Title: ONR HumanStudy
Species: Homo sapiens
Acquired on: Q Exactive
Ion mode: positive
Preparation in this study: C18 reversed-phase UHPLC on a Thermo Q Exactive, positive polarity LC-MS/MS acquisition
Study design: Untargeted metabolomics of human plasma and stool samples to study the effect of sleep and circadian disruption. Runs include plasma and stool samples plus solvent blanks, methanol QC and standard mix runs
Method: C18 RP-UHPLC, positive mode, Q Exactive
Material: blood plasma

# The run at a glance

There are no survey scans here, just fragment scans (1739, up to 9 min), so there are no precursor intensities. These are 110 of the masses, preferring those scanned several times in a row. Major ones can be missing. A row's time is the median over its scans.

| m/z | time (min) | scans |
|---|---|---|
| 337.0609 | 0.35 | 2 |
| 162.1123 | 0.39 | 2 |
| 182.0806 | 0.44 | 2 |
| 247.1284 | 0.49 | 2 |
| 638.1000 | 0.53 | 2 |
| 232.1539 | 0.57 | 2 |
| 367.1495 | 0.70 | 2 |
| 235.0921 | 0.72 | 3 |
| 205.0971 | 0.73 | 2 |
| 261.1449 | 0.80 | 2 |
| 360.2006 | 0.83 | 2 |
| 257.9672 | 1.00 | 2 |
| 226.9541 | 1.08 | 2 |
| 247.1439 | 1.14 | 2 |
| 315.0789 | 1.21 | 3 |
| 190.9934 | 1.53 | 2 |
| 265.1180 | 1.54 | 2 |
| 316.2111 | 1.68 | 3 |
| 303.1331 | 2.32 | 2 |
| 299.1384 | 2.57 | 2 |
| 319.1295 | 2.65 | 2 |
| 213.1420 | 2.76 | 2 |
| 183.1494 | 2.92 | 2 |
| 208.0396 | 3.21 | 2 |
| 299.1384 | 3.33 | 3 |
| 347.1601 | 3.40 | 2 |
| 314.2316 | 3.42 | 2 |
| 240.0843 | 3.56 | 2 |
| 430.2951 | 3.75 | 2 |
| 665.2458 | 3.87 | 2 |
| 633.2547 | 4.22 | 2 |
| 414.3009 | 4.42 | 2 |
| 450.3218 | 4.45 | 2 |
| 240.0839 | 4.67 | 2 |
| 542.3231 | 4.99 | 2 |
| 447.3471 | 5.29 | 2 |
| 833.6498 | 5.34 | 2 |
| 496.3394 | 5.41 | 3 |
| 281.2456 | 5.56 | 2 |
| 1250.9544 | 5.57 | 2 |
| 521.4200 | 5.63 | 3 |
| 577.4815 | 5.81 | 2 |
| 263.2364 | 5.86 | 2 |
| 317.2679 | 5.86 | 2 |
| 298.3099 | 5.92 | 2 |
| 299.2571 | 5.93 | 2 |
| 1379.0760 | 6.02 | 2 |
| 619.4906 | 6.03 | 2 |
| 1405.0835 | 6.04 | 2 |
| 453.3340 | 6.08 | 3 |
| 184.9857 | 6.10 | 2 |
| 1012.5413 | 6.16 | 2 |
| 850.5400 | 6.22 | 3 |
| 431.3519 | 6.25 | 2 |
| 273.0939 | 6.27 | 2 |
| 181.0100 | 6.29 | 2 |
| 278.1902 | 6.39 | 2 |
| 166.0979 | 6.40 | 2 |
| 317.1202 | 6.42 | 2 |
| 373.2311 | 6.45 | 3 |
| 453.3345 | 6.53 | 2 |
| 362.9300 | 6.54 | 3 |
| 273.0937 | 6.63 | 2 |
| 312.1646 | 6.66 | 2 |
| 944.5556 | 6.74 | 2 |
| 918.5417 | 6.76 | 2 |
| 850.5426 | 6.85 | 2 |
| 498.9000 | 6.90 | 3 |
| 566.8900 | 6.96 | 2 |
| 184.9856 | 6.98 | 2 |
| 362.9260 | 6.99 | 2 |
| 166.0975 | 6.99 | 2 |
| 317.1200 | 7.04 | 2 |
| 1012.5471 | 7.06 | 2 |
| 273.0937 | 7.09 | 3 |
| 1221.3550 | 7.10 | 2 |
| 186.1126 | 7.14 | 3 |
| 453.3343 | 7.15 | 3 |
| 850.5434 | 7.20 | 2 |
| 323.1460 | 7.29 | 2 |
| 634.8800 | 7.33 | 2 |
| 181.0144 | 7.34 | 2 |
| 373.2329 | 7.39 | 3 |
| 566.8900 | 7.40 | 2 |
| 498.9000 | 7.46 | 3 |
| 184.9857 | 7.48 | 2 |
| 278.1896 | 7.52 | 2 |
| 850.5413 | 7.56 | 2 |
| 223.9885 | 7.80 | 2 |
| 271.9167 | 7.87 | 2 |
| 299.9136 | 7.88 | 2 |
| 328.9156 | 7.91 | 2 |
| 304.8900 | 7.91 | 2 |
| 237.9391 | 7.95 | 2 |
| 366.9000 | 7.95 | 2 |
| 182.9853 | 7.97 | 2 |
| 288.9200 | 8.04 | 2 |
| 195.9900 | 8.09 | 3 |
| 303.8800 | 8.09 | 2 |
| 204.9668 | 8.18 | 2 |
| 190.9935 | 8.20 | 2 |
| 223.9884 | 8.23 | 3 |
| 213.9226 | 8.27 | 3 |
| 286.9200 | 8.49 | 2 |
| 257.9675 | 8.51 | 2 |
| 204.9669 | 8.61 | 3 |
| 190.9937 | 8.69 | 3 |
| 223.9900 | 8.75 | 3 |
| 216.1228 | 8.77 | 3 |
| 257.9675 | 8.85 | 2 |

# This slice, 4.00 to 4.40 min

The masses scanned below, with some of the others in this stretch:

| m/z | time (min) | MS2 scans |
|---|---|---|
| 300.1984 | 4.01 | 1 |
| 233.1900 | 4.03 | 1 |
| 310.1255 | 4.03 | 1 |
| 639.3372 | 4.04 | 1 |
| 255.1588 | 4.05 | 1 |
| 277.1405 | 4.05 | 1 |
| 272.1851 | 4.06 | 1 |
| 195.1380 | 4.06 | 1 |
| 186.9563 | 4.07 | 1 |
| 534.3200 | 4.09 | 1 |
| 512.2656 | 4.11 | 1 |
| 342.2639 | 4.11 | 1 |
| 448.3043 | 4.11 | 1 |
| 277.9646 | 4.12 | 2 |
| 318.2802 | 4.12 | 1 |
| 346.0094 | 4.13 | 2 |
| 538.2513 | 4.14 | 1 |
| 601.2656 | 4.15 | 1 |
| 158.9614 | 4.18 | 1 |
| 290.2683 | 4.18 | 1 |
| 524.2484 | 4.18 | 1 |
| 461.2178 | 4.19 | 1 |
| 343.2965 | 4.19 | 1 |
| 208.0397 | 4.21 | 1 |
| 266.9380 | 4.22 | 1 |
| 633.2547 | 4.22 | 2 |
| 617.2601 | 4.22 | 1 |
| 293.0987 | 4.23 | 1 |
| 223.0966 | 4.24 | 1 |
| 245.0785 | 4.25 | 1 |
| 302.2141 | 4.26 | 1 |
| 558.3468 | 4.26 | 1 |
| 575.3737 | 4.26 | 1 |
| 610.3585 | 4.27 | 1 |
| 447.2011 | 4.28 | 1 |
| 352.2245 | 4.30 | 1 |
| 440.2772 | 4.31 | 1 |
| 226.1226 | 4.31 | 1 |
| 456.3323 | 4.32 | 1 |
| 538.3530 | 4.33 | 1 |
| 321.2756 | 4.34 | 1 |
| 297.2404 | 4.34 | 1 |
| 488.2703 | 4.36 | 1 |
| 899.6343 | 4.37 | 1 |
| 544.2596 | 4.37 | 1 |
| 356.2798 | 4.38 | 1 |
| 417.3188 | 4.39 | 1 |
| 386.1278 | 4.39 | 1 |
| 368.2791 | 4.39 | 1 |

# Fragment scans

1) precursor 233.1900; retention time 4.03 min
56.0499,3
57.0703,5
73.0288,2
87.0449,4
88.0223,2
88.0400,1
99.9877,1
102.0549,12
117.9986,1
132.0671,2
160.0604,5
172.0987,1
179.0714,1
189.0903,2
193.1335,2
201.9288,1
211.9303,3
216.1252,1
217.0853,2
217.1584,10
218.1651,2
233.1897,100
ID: Ion formula probably C16H25O+. The call may need more than this one scan.

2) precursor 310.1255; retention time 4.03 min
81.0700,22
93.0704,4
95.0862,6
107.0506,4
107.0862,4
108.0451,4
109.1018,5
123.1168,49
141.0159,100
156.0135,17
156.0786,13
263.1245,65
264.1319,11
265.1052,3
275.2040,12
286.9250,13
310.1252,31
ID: Ion formula probably C13H21NNaO6+.
Assigned peaks: 81.0700 C6H9+ | 95.0862 C7H11+ | 108.0451 C6H6NO+ | 109.1018 C8H13+ | 123.1168 C9H15+ | 141.0159 C4H6NaO4+ | 156.0786 C9H11NNa+ | 310.1252 C13H21NNaO6+ (precursor)

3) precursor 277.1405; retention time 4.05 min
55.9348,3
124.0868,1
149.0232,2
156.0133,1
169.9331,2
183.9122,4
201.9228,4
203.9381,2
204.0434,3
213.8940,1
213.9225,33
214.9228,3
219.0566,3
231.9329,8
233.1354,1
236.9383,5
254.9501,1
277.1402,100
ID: Ion formula probably C14H22NaO4+. This ion alone may not settle the call.

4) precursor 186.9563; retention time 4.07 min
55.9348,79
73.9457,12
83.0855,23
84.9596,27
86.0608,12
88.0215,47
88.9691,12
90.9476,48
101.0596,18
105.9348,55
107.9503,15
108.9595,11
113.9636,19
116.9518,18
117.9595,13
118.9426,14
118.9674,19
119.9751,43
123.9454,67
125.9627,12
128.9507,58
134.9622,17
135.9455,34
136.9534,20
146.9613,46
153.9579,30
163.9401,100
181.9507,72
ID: Reads as inorganic or metal-containing ion.

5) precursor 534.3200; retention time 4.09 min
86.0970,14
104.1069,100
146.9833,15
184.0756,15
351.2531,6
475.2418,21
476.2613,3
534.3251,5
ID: Tentatively the lipid LPC 16:0;O (C24H50NO8P, [M+Na]+).
Assigned peaks: 86.0970 C5H12N+ | 104.1069 C5H14NO+ | 146.9833 C4H4O4P+ | 184.0756 C12H10NO+ | 351.2531 C21H35O4+ | 475.2418 C21H41NaO8P+ (loss of C3H9N)

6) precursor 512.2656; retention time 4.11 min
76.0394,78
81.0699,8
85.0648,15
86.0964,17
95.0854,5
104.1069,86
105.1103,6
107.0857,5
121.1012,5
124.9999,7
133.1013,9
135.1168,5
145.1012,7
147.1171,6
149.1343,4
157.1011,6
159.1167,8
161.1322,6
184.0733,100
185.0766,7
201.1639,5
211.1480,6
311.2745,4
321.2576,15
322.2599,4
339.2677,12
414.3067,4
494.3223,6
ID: Formula candidates: C29H38NO7+ 0.19. Small ions: 161.1322 C12H17+, 159.1167 C12H15+, 157.1011 C12H13+, 147.1171 C11H15+, 145.1012 C11H13+, 135.1168 C10H15+, 133.1013 C10H13+, 121.1012 C9H13+, 104.1069 C5H14NO+, 95.0854 C7H11+, 86.0964 C5H12N+, 81.0699 C6H9+, 76.0394 C2H6NO2+.

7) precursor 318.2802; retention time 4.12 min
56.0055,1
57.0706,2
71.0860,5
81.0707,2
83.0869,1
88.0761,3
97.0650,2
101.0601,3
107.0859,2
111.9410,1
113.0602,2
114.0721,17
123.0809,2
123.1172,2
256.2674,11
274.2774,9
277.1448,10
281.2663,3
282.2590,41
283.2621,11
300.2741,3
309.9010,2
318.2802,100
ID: Losses from the precursor: 2 H2O to 282.2590. Small ions: 101.0601 C5H9O2+, 97.0650 C6H9O+, 88.0761 C4H10NO+, 71.0860 C5H11+, 57.0706 C4H9+.

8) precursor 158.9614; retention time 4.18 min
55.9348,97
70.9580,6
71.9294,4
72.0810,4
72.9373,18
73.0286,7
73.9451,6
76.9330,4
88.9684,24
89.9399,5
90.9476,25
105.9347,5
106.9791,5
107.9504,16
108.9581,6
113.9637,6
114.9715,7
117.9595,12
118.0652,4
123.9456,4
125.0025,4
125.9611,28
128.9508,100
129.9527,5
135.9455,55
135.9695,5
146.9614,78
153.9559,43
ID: Reads as salt cluster ion.

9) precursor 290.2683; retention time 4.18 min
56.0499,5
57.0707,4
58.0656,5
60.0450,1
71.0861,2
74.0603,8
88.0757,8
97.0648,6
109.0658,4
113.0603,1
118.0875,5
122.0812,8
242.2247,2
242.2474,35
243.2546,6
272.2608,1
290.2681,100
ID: Likely formula C16H35NO3 ([M+H]+, ion C16H36NO3+). Likely class: Organonitrogen compounds.
Possible structures for C16H35NO3 [M+H]+ (probability): N,N-bis(2-hydroxyethyl)dodecan-1-amine oxide, CCCCCCCCCCCC[N+]([O-])(CCO)CCO (49%) | not listed (51%)
Assigned peaks: 56.0499 C3H6N+ | 57.0707 C4H9+ | 58.0656 C3H8N+ | 71.0861 C5H11+ | 74.0603 C3H8NO+ | 88.0757 C4H10NO+ | 97.0648 C6H9O+ | 122.0812 C4H12NO3+ | 242.2474 C15H32NO+ (loss of CH4O2) | 290.2681 C16H36NO3+ (precursor)

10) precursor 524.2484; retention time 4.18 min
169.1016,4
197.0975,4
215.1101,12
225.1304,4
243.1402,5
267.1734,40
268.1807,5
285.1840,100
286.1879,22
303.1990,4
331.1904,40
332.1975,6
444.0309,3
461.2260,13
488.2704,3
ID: Likely formula C26H34O10 ([M+NH4]+, ion C26H38NO10+). Likely class: Prenol lipids.
Assigned peaks: 267.1734 C19H23O+ | 285.1840 C19H25O2+ | 331.1904 C20H27O4+ | 461.2260 C21H35NO10+•

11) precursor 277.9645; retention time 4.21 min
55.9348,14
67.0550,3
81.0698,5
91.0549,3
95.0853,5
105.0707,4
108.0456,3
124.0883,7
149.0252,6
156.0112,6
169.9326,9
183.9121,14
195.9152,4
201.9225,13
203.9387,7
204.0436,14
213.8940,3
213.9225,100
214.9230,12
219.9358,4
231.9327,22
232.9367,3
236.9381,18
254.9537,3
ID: Reads as inorganic or metal-containing ion.

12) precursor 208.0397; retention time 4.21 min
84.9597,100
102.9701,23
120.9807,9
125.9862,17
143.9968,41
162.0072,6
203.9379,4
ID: Likely calcium adduct ion: CaC7H10N3O2+.

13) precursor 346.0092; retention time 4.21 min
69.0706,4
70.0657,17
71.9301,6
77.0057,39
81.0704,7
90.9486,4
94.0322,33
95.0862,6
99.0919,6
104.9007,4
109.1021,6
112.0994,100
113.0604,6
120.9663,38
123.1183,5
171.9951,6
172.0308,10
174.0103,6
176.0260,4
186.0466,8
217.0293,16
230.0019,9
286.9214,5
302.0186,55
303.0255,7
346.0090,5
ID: Likely iron adduct ion: FeC10H14N2O8+. This scan alone may not settle the call.

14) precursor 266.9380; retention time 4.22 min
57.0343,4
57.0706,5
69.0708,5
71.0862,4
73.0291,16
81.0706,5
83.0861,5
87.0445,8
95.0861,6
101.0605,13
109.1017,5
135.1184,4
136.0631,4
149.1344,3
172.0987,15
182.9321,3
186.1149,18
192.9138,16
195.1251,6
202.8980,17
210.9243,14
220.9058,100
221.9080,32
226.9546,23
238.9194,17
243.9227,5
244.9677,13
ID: Reads as inorganic or metal-containing ion.

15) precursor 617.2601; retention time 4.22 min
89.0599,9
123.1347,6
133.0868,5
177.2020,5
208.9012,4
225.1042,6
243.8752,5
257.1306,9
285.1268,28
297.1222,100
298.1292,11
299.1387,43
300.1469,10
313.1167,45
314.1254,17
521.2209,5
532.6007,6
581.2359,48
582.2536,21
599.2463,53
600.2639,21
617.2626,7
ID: C32H40F2N2O6P+ fits the precursor's mass; [M+H]+ of C32H39F2N2O6P. Structure not assigned.
Assigned peaks: 581.2359 C32H36F2N2O4P+ (loss of 2 H2O) | 599.2463 C32H38F2N2O5P+ (loss of H2O) | 617.2626 C32H40F2N2O6P+ (precursor)

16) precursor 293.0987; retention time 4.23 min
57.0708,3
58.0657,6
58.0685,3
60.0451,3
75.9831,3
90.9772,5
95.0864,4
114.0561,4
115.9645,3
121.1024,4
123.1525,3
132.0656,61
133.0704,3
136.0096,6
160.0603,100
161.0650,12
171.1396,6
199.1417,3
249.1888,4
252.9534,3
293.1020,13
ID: [M+H]+ of C10H16N2O8, probably EDTA, O=C(O)CN(CCN(CC(=O)O)CC(=O)O)CC(=O)O. Likely class: Carboxylic acids and derivatives. This scan alone may not settle the call.
Possible structures for C10H16N2O8 [M+H]+ (probability): EDTA, O=C(O)CN(CCN(CC(=O)O)CC(=O)O)CC(=O)O (79%) | not listed (21%)
Assigned peaks: 58.0657 C3H8N+ | 132.0656 C5H10NO3+ | 160.0603 C6H10NO4+ from *CCN(CC(=O)O)CC(=O)O

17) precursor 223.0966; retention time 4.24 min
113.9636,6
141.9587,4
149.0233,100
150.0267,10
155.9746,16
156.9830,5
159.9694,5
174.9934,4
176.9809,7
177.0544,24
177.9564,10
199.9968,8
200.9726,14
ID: Best structure, with high confidence: Diethyl phthalate, CCOC(=O)c1ccccc1C(=O)OCC (C12H14O4, [M+H]+). Likely class: Benzene and substituted derivatives.
Possible structures for C12H14O4 [M+H]+ (probability): Diethyl phthalate, CCOC(=O)c1ccccc1C(=O)OCC (93%) | not listed (7%)
Assigned peaks: 149.0233 C8H5O3+ (loss of C4H10O) | 177.0544 C10H9O3+ (loss of C2H6O)

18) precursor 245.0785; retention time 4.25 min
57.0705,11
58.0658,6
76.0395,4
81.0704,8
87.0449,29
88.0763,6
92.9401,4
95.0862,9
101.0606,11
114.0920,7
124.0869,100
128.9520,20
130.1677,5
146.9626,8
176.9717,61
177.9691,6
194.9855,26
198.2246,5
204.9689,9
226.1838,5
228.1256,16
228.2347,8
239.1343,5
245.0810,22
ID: Comes out with scan 17, and together they fit one molecule, C12H14O4, as [M+H]+ there and [M+Na]+ here. That would make the ion C12H14NaO4+.

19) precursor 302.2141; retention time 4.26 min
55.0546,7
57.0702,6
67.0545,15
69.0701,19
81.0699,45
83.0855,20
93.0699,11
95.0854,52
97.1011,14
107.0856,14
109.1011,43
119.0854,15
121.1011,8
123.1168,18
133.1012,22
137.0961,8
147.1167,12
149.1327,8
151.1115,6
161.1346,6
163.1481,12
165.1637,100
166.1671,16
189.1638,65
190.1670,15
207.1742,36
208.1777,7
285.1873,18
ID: Ion formula probably C16H32NO2S+.
Assigned peaks: 55.0546 C4H7+ | 57.0702 C4H9+ | 67.0545 C5H7+ | 69.0701 C5H9+ | 81.0699 C6H9+ | 83.0855 C6H11+ | 93.0699 C7H9+ | 95.0854 C7H11+ | 97.1011 C7H13+ | 107.0856 C8H11+ | 109.1011 C8H13+ | 119.0854 C9H11+ | 121.1011 C9H13+ | 123.1168 C9H15+ | 133.1012 C10H13+ | 137.0961 C9H13O+ | 147.1167 C11H15+ | 149.1327 C11H17+ | 151.1115 C10H15O+ | 163.1481 C12H19+ | 165.1637 C12H21+ | 189.1638 C14H21+ | 207.1742 C14H23O+ | 285.1873 C16H29O2S+ (loss of NH3)

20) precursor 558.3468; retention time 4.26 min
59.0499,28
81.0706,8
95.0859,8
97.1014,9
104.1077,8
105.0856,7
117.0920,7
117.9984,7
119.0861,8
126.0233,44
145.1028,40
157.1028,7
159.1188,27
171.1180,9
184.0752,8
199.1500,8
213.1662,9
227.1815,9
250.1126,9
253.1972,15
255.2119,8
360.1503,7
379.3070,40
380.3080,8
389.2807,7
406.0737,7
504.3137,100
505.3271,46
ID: Likely formula C29H51NO7S ([M+H]+, ion C29H52NO7S+). Likely class: Steroids and steroid derivatives.
Possible structures for C29H51NO7S [M+H]+ (probability): CC(CCCC(C)C1CCC2C3C(O)CC4CC(O)CCC4(C)C3CC(O)C12C)C(=O)NCCS(=O)(=O)O (9%) | CC(CCCC(C)C1CCC2C3C(O)CC4CC(O)CC(O)C4(C)C3CCC12C)C(=O)NCCS(=O)(=O)O (5%) | not listed (86%)
Assigned peaks: 59.0499 C3H7O+ | 81.0706 C6H9+ | 95.0859 C7H11+ | 97.1014 C7H13+ | 104.1077 C5H14NO+ | 117.0920 C6H13O2+ | 119.0861 C9H11+ | 184.0752 C12H10NO+ | 213.1662 C13H25S+ | 227.1815 C14H27S+ | 253.1972 C16H29S+ | 255.2119 C19H27+ | 379.3070 C20H43O6+ | 504.3137 C29H46NO4S+ (loss of 3 H2O)

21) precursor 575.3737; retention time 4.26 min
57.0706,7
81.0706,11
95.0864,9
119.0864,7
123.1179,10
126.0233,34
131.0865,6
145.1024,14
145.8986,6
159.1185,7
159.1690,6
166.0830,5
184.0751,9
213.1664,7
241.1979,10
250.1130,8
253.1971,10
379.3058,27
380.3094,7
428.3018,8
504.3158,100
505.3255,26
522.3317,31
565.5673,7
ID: Elutes with scan 20, and the two masses fit one molecule, C29H51NO7S, as [M+H]+ there and [M+NH4]+ here. Without that clue: Small ions: 131.0865 C10H11+, 119.0864 C9H11+, 95.0864 C7H11+, 81.0706 C6H9+, 57.0706 C4H9+.

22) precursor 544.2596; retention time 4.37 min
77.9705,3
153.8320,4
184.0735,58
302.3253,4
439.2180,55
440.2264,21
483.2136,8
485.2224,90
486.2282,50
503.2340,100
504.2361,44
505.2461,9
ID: Precursor ion composition C28H31FN9O2+; no structure assigned.
Assigned peaks: 485.2224 C26H26FN8O+ (loss of C2H5NO) | 503.2340 C26H28FN8O2+ (loss of C2H3N) | 505.2461 C26H30FN8O2+ (loss of C2HN)

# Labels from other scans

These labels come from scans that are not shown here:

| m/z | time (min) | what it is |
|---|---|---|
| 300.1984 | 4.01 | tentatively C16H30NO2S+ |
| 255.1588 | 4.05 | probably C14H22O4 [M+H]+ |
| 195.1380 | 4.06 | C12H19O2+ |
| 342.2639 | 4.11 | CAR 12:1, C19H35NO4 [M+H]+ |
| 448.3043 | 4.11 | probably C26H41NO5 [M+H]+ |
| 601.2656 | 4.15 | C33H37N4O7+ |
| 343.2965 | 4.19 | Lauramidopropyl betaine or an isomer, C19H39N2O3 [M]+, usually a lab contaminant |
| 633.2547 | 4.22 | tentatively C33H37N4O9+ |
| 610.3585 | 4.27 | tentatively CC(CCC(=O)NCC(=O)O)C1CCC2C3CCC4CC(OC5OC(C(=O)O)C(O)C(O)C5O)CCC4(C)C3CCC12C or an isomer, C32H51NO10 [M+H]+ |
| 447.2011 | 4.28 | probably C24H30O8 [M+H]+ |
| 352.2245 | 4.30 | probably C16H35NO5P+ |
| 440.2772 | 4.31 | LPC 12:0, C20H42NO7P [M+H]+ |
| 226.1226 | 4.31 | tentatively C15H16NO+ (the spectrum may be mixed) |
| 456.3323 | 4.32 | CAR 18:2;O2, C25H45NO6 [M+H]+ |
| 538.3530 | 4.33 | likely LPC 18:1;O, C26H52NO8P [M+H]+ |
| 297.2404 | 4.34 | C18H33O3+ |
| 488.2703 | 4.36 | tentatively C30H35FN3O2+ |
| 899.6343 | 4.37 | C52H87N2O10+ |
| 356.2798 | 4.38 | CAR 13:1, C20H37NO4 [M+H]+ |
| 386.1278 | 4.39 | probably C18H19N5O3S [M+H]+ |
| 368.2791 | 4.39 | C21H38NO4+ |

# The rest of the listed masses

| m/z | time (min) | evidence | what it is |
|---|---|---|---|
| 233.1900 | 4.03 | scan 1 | tentatively C16H25O+ |
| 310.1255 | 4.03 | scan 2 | tentatively C13H21NNaO6+ |
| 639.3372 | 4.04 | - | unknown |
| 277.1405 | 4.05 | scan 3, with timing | probably [M+Na]+ of the molecule that gives 255.1588 (C14H22O4) |
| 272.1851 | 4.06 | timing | probably [M+NH4]+ of the molecule that gives 255.1588 (C14H22O4) |
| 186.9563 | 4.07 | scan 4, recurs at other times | probably an inorganic or metal-containing ion (perhaps background, or a peak's tail) |
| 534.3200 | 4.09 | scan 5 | tentatively LPC 16:0;O, C24H50NO8P [M+Na]+ |
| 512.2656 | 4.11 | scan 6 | unknown |
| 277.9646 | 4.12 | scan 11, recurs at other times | probably an inorganic or metal-containing ion (perhaps background, or a peak's tail) |
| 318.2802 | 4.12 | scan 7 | unknown |
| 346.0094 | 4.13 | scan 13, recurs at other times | probably an iron adduct ion (perhaps background, or a peak's tail) |
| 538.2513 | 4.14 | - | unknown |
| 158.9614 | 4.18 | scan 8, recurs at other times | probably a salt cluster ion (perhaps background, or a peak's tail) |
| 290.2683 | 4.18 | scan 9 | probably C16H35NO3 [M+H]+ |
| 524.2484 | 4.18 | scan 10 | probably C26H34O10 [M+NH4]+ |
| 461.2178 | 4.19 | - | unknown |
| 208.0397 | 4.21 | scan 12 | probably a calcium adduct ion |
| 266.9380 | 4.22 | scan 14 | probably an inorganic or metal-containing ion |
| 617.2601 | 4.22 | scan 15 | probably C32H39F2N2O6P [M+H]+ |
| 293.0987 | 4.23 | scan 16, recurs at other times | likely EDTA, C10H16N2O8 [M+H]+, usually a lab contaminant (perhaps background, or a peak's tail) |
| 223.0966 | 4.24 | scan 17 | Diethyl phthalate, C12H14O4 [M+H]+, usually a lab contaminant |
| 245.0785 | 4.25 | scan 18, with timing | probably [M+Na]+ of the molecule that gives 223.0966 (Diethyl phthalate), usually a lab contaminant |
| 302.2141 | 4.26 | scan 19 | tentatively C16H32NO2S+ |
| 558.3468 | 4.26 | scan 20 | probably C29H51NO7S [M+H]+ |
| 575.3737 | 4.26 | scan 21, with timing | probably [M+NH4]+ of the molecule that gives 558.3468 (C29H51NO7S) |
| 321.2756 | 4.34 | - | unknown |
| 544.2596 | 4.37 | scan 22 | C28H31FN9O2+ |
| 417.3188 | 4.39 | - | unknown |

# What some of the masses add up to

- At 4.05 min, 3 masses probably come from one molecule, C14H22O4: 255.1588 [M+H]+, 277.1405 [M+Na]+ and 272.1851 [M+NH4]+.
- At 4.24 min, 2 masses probably come from one molecule, Diethyl phthalate (C12H14O4), usually a lab contaminant: 223.0966 [M+H]+ and 245.0785 [M+Na]+.
- At 4.26 min, 2 masses probably come from one molecule, C29H51NO7S: 558.3468 [M+H]+ and 575.3737 [M+NH4]+.